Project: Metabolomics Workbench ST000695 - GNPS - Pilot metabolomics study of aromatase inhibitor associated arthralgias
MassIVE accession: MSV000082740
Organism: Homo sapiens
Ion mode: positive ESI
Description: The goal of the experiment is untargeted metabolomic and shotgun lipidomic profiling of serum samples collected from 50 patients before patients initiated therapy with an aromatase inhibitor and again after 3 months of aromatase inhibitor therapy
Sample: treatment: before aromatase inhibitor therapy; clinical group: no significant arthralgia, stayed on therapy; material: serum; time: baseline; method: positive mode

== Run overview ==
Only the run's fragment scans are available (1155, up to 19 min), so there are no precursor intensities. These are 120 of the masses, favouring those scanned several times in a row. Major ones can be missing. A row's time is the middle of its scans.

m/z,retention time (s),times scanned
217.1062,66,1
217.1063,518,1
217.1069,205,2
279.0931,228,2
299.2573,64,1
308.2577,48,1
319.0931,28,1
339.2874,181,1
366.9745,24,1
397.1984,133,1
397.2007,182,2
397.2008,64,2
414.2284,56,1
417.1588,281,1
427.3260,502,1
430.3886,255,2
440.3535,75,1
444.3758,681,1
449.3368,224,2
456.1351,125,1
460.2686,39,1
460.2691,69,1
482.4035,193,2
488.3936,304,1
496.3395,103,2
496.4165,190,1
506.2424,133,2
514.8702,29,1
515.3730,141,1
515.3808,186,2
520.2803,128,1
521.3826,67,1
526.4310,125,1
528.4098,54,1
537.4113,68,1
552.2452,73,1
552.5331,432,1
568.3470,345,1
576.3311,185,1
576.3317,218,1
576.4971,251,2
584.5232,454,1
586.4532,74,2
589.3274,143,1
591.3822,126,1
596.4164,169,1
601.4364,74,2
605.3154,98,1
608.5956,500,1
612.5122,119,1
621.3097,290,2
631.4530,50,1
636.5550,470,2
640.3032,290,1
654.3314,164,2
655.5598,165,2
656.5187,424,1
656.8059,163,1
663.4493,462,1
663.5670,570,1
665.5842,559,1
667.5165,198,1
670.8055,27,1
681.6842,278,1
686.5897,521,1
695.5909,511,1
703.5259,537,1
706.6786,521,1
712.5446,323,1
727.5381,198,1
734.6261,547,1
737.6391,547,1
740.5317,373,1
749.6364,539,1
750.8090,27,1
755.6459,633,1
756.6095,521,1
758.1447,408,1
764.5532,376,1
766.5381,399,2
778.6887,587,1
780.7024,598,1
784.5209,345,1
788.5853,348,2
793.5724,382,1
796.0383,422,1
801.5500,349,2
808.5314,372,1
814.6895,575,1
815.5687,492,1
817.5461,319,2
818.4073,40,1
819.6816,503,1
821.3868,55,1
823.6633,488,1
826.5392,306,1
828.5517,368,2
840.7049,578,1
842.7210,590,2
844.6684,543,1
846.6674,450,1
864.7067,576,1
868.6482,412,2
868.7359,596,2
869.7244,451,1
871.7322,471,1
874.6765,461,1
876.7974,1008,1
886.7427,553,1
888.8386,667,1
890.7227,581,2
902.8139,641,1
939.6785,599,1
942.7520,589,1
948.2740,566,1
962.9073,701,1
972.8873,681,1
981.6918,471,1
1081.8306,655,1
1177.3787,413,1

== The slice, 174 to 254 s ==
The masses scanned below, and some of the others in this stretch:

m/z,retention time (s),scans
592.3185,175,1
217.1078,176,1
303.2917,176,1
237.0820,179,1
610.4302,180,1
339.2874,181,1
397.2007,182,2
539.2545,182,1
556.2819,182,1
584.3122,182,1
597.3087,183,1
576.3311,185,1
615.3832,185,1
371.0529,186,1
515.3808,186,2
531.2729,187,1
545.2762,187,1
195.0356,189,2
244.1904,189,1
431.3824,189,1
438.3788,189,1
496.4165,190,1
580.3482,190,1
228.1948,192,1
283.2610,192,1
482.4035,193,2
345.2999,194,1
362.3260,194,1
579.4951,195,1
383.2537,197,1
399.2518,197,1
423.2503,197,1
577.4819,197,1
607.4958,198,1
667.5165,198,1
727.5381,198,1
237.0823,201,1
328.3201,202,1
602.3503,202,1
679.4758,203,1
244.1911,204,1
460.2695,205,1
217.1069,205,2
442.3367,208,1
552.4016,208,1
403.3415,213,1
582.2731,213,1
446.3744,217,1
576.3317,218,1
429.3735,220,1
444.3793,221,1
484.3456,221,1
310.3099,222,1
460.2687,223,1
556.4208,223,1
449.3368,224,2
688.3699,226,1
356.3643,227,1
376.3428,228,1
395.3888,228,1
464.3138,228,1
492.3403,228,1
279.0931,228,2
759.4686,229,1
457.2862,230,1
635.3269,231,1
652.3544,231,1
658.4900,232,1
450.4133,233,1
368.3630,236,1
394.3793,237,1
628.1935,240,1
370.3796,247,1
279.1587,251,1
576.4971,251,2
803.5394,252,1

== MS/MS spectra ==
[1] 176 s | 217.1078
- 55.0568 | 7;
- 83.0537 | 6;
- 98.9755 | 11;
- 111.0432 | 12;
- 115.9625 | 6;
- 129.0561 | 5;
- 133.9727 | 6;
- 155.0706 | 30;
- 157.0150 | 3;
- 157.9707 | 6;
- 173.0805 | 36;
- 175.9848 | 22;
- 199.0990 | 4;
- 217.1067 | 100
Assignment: Tentatively Lactone G (AA-DEG), O=C1CCCCC(=O)OCCOCCO1 (C10H16O5, [M+H]+). (p = 0.68).
Peak assignments:
  m/z 217.1067 precursor
  m/z 173.0805 C8H13O4+ loss of C2H4O
  m/z 155.0706 C8H11O3+ loss of C2H6O2
  m/z 111.0432 C6H7O2+
Ranked candidates:
  Lactone G (AA-DEG), O=C1CCCCC(=O)OCCOCCO1 as [M+H]+ (68%)
  bis(2-hydroxyethyl) hexanedioate, O=C(CCCCC(=O)OCCO)OCCO as [M+H-H2O]+ (7%)
  not listed (25%)

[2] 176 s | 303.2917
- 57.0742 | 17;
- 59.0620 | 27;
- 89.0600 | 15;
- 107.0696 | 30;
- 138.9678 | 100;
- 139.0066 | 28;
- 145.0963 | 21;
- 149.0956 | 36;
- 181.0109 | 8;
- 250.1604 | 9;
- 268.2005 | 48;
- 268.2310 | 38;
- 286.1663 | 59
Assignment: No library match. No formula scored well. By mass alone: 89.0600 C4H9O2+. Often a marker: 89.0600 (polyethylene glycol unit); isomers are possible.

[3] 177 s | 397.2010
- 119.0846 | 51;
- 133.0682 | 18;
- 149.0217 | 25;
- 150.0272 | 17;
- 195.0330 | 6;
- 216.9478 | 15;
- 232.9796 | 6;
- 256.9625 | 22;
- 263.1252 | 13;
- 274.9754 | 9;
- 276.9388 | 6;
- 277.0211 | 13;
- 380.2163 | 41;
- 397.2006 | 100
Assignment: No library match. No formula scored well.

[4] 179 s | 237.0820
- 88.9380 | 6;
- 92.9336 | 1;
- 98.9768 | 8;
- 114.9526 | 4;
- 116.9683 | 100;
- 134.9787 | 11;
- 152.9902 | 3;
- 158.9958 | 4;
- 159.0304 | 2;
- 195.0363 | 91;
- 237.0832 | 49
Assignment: Likely inorganic or metal-containing ion. (p = 0.93)

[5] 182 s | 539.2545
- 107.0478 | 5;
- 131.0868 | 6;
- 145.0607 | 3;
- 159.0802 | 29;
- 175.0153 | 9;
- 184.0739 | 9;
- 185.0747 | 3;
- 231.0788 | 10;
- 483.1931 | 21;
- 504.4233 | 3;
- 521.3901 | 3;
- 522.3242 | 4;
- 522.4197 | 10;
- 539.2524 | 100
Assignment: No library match. No formula scored well. Losses from the precursor: C4H8 to 483.1931. By mass alone: 145.0607 C5H9N2O3+.

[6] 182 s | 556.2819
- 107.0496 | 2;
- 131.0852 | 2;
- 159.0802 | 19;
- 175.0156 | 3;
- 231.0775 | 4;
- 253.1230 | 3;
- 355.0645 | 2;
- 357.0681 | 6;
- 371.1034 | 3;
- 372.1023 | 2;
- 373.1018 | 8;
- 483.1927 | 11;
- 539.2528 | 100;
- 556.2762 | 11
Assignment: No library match. No formula scored well.

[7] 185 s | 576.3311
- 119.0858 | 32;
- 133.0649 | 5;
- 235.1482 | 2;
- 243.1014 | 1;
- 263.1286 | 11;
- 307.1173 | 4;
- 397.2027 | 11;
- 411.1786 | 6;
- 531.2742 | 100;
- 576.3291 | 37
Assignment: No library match. Candidate ion formulas, none certain: C35H46NO6+ 0.22. Losses from the precursor: C2H7N to 531.2742. By mass alone: 119.0858 C9H11+.

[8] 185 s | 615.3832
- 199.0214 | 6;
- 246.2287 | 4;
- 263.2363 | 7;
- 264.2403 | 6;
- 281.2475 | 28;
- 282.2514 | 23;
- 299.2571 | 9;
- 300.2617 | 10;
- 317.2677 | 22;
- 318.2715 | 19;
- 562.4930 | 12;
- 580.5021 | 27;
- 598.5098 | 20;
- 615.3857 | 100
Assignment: Composition C34H56NaO8+; not identified further. This ion alone may not settle the call.

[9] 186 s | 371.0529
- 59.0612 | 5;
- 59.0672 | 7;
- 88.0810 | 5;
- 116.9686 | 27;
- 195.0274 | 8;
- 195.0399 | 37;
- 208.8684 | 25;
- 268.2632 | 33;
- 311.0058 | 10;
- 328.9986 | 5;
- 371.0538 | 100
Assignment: Likely siloxane background ion. This scan alone may not settle the call. (p = 0.93)

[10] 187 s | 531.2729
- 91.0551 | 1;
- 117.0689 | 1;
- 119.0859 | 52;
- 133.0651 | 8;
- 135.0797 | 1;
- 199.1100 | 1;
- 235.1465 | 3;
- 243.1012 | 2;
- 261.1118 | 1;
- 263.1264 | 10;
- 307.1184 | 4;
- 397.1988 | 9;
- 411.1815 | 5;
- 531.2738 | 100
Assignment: Ion formula probably C33H39O6+. This ion alone may not settle the call. (p = 0.76).
Peak assignments:
  m/z 531.2738 precursor
  m/z 411.1815 C24H27O6+
  m/z 397.1988 C24H29O5+
  m/z 307.1184 C16H19O6+
  m/z 263.1264 C15H19O4+
  m/z 133.0651 C9H9O+
  m/z 119.0859 C9H11+

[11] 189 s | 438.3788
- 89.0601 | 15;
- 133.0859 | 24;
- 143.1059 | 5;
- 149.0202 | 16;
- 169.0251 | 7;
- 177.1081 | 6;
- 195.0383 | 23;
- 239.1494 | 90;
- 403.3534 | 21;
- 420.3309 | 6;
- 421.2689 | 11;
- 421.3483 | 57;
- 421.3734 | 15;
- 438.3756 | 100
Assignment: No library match. No formula scored well. By mass alone: 89.0601 C4H9O2+. Often a marker: 89.0601 (polyethylene glycol unit); isomers are possible.

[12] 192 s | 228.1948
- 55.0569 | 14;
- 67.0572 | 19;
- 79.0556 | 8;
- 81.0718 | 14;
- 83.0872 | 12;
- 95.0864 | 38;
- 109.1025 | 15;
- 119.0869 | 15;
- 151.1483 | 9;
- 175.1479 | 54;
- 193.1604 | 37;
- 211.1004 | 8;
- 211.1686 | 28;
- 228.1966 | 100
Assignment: Composition C13H26NO2+; not identified further. (p = 0.98). Class: Fatty Acyls. This scan alone may not settle the call.
Peak assignments:
  m/z 228.1966 precursor
  m/z 211.1686 C13H23O2+ loss of NH3
  m/z 175.1479 C13H19+ loss of 2 H2O + NH3
  m/z 151.1483 C11H19+ loss of C2H7NO2
  m/z 95.0864 C7H11+

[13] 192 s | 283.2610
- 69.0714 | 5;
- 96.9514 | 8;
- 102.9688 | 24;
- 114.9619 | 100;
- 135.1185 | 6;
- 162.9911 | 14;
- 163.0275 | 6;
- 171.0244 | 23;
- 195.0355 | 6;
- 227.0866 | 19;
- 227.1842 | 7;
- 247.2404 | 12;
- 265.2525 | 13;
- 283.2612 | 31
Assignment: Composition C18H35O2+; not identified further. Much of the strong signal is not assigned to this ion.

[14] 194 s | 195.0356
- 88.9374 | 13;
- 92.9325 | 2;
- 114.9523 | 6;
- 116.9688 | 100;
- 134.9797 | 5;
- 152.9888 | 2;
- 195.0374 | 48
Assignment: Likely inorganic or metal-containing ion. (p = 0.80)

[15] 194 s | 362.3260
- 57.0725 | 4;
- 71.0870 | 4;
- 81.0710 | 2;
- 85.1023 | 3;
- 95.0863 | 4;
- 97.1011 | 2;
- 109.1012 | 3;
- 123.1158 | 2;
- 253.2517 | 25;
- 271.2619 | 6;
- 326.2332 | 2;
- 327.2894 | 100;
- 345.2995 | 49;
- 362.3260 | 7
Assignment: Likely the lipid MG 17:0 (C20H40O4, [M+NH4]+). (p = 0.83).
Peak assignments:
  m/z 362.3260 precursor
  m/z 345.2995 C20H41O4+ loss of NH3
  m/z 327.2894 C20H39O3+ loss of H2O + NH3
  m/z 271.2619 C17H35O2+ loss of C3H9NO2
  m/z 253.2517 C17H33O+
  m/z 95.0863 C7H11+

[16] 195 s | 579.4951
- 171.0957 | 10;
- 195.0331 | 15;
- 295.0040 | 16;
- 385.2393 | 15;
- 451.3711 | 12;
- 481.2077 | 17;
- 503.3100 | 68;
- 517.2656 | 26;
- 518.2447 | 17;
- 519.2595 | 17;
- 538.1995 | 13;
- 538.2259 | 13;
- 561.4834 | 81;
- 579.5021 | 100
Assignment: Ion formula probably C36H67O5+.

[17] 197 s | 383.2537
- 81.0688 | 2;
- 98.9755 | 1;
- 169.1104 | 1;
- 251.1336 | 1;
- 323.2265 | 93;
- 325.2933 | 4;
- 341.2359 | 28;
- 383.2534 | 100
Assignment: Comes out with scan 15, and together they fit one molecule, C20H40O4, as [M+NH4]+ there and [M+K]+ here. The ion is then C20H40KO4+.

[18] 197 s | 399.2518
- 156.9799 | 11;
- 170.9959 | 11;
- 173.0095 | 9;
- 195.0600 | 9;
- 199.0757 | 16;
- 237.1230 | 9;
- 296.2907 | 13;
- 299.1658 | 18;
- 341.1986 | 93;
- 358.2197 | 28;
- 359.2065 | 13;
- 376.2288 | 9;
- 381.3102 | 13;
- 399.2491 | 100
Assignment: Ion formula probably C18H40O7P+. This scan alone may not settle the call. Much of the strong signal is not assigned to this ion.

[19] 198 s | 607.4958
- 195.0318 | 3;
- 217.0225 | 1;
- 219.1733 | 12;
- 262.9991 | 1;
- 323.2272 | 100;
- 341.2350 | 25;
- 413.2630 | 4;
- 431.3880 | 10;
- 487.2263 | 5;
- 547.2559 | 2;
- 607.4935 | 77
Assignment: Ion formula probably C37H67O6+. This scan alone may not settle the call.

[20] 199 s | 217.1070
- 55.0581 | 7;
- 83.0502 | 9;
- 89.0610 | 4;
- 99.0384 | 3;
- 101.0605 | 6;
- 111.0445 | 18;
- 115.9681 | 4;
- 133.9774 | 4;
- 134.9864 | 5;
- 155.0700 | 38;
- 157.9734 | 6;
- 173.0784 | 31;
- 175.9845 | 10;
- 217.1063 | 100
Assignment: Tentatively Lactone G (AA-DEG), O=C1CCCCC(=O)OCCOCCO1 (C10H16O5, [M+H]+).

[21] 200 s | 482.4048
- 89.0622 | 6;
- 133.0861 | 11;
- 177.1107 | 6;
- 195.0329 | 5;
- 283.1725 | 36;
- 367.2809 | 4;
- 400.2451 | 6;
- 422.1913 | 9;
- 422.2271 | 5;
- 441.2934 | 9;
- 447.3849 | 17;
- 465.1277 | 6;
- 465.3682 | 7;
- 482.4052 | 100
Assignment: Ion formula probably C25H56NO7+. This scan alone may not settle the call.

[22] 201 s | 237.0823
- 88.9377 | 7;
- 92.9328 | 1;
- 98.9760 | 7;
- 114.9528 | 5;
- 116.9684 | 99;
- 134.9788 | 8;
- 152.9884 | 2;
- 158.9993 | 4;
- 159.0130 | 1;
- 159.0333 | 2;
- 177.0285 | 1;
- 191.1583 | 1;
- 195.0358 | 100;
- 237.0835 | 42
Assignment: Likely inorganic or metal-containing ion. (p = 0.93)

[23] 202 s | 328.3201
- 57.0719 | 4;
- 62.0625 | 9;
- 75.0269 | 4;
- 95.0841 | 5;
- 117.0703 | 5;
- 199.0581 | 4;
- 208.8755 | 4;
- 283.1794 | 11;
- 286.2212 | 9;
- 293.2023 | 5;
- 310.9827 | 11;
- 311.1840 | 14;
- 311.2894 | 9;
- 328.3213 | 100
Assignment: Ion formula probably C20H42NO2+.

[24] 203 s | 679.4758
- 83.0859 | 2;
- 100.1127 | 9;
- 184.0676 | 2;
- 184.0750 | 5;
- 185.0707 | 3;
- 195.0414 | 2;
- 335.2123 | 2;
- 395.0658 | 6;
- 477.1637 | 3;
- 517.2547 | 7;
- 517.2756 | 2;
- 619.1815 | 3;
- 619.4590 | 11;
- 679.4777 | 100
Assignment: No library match. No formula scored well. Losses from the precursor: C2H4O2 to 619.4590. By mass alone: 100.1127 C6H14N+, 83.0859 C6H11+.

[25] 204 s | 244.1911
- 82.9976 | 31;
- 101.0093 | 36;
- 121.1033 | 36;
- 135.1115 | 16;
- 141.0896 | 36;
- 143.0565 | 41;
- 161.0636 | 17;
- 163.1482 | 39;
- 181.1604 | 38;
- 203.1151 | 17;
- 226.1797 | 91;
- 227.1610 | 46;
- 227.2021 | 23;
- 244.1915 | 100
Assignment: Composition C13H26NO3+; not identified further. This scan alone may not settle the call.

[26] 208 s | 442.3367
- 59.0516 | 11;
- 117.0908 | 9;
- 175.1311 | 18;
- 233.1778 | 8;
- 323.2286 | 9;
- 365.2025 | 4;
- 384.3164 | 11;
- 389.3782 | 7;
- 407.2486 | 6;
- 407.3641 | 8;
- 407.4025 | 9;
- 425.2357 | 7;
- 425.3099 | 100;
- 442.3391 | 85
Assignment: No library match. No formula scored well. Losses from the precursor: NH3 to 425.3099.

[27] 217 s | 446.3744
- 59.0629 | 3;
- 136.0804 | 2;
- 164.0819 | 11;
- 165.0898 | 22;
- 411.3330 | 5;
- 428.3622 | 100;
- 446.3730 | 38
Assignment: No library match. Candidate ion formulas, none certain: C27H48N3O2+ 0.64. The first would be C27H47N3O2 as [M+H]+. Assuming C27H48N3O2+: assigned ions: 428.3622 C27H46N3O+, 164.0819 C8H10N3O+.

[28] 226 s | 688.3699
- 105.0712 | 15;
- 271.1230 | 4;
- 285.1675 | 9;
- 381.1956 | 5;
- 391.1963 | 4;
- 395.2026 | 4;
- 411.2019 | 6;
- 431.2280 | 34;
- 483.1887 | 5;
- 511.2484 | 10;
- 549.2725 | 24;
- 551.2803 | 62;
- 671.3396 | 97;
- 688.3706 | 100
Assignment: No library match. Candidate ion formulas, none certain: C41H52F2N3O2S+ 0.09.

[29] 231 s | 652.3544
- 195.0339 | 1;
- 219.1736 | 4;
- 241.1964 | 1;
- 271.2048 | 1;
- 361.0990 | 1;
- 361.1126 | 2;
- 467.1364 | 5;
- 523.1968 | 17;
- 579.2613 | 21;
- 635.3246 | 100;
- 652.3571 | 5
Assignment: Ion formula probably C34H56NO7P2+. (p = 0.57).
Peak assignments:
  m/z 652.3571 precursor
  m/z 635.3246 C34H53O7P2+ loss of NH3
  m/z 579.2613 C30H45O7P2+ loss of C4H11N
  m/z 467.1364 C22H29O7P2+
  m/z 219.1736 C15H23O+

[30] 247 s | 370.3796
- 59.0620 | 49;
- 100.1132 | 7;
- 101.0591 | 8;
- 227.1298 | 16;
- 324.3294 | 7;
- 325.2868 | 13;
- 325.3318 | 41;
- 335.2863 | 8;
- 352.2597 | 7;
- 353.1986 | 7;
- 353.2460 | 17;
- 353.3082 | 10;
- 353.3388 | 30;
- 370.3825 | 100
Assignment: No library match. No formula scored well. By mass alone: 100.1132 C6H14N+.

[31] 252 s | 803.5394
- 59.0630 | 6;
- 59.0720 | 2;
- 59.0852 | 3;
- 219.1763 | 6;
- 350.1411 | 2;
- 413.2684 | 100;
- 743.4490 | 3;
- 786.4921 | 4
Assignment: Ion formula probably C48H76NaO8+. (p = 0.72) Class: Steroids and steroid derivatives.

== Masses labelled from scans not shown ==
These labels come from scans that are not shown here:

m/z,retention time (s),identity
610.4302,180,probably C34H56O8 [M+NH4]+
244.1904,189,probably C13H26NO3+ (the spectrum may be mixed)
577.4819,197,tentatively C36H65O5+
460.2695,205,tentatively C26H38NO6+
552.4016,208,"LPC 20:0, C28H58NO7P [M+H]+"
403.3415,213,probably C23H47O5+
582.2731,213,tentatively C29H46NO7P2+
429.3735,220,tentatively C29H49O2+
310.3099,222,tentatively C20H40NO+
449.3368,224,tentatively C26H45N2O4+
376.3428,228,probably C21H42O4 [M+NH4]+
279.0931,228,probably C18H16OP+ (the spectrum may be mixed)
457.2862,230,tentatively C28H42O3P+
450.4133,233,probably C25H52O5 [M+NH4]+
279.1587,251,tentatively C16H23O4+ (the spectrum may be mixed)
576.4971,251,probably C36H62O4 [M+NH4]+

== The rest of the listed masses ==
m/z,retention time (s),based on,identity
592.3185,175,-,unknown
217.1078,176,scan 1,"tentatively Lactone G (AA-DEG), C10H16O5 [M+H]+, usually a lab contaminant"
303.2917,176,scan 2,unknown
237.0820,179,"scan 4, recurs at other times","probably an inorganic or metal-containing ion (perhaps background, or a peak's tail)"
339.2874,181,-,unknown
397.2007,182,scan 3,unknown
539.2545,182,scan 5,unknown
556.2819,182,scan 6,unknown
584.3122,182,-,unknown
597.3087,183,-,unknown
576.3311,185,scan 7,unknown
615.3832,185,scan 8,probably C34H56NaO8+
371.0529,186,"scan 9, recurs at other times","probably a siloxane background ion (perhaps background, or a peak's tail)"
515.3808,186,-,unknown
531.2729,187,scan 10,tentatively C33H39O6+
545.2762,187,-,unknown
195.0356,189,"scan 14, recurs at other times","probably an inorganic or metal-containing ion (perhaps background, or a peak's tail)"
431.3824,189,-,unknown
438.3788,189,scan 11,unknown
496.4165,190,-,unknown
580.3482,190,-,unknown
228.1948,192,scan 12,probably C13H26NO2+
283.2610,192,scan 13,probably C18H35O2+ (the spectrum may be mixed)
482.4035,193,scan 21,tentatively C25H56NO7+
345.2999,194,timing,probably [M+H]+ of the molecule that gives 362.3260 (likely MG 17:0)
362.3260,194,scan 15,"likely MG 17:0, C20H40O4 [M+NH4]+"
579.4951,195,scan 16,tentatively C36H67O5+
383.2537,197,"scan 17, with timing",probably [M+K]+ of the molecule that gives 362.3260 (likely MG 17:0)
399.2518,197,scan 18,tentatively C18H40O7P+ (the spectrum may be mixed)
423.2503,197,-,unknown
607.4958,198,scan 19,tentatively C37H67O6+
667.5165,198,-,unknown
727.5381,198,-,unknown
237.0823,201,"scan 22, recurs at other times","probably an inorganic or metal-containing ion (perhaps background, or a peak's tail)"
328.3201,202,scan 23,tentatively C20H42NO2+
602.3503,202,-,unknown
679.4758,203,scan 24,unknown
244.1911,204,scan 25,probably C13H26NO3+
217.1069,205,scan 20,"tentatively Lactone G (AA-DEG), C10H16O5 [M+H]+, usually a lab contaminant"
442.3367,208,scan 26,unknown
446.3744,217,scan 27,unknown
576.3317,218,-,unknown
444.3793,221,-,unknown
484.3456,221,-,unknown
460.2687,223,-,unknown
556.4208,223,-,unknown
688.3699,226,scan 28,unknown
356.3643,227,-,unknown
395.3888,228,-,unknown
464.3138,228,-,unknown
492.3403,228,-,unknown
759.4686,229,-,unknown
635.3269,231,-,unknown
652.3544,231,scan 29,tentatively C34H56NO7P2+
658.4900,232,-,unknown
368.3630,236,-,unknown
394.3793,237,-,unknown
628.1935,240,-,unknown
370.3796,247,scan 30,unknown
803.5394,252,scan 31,tentatively C48H76NaO8+

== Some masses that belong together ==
- At 194 s, 3 masses probably come from one molecule, likely MG 17:0 (C20H40O4): 362.3260 [M+NH4]+, 345.2999 [M+H]+ and 383.2537 [M+K]+.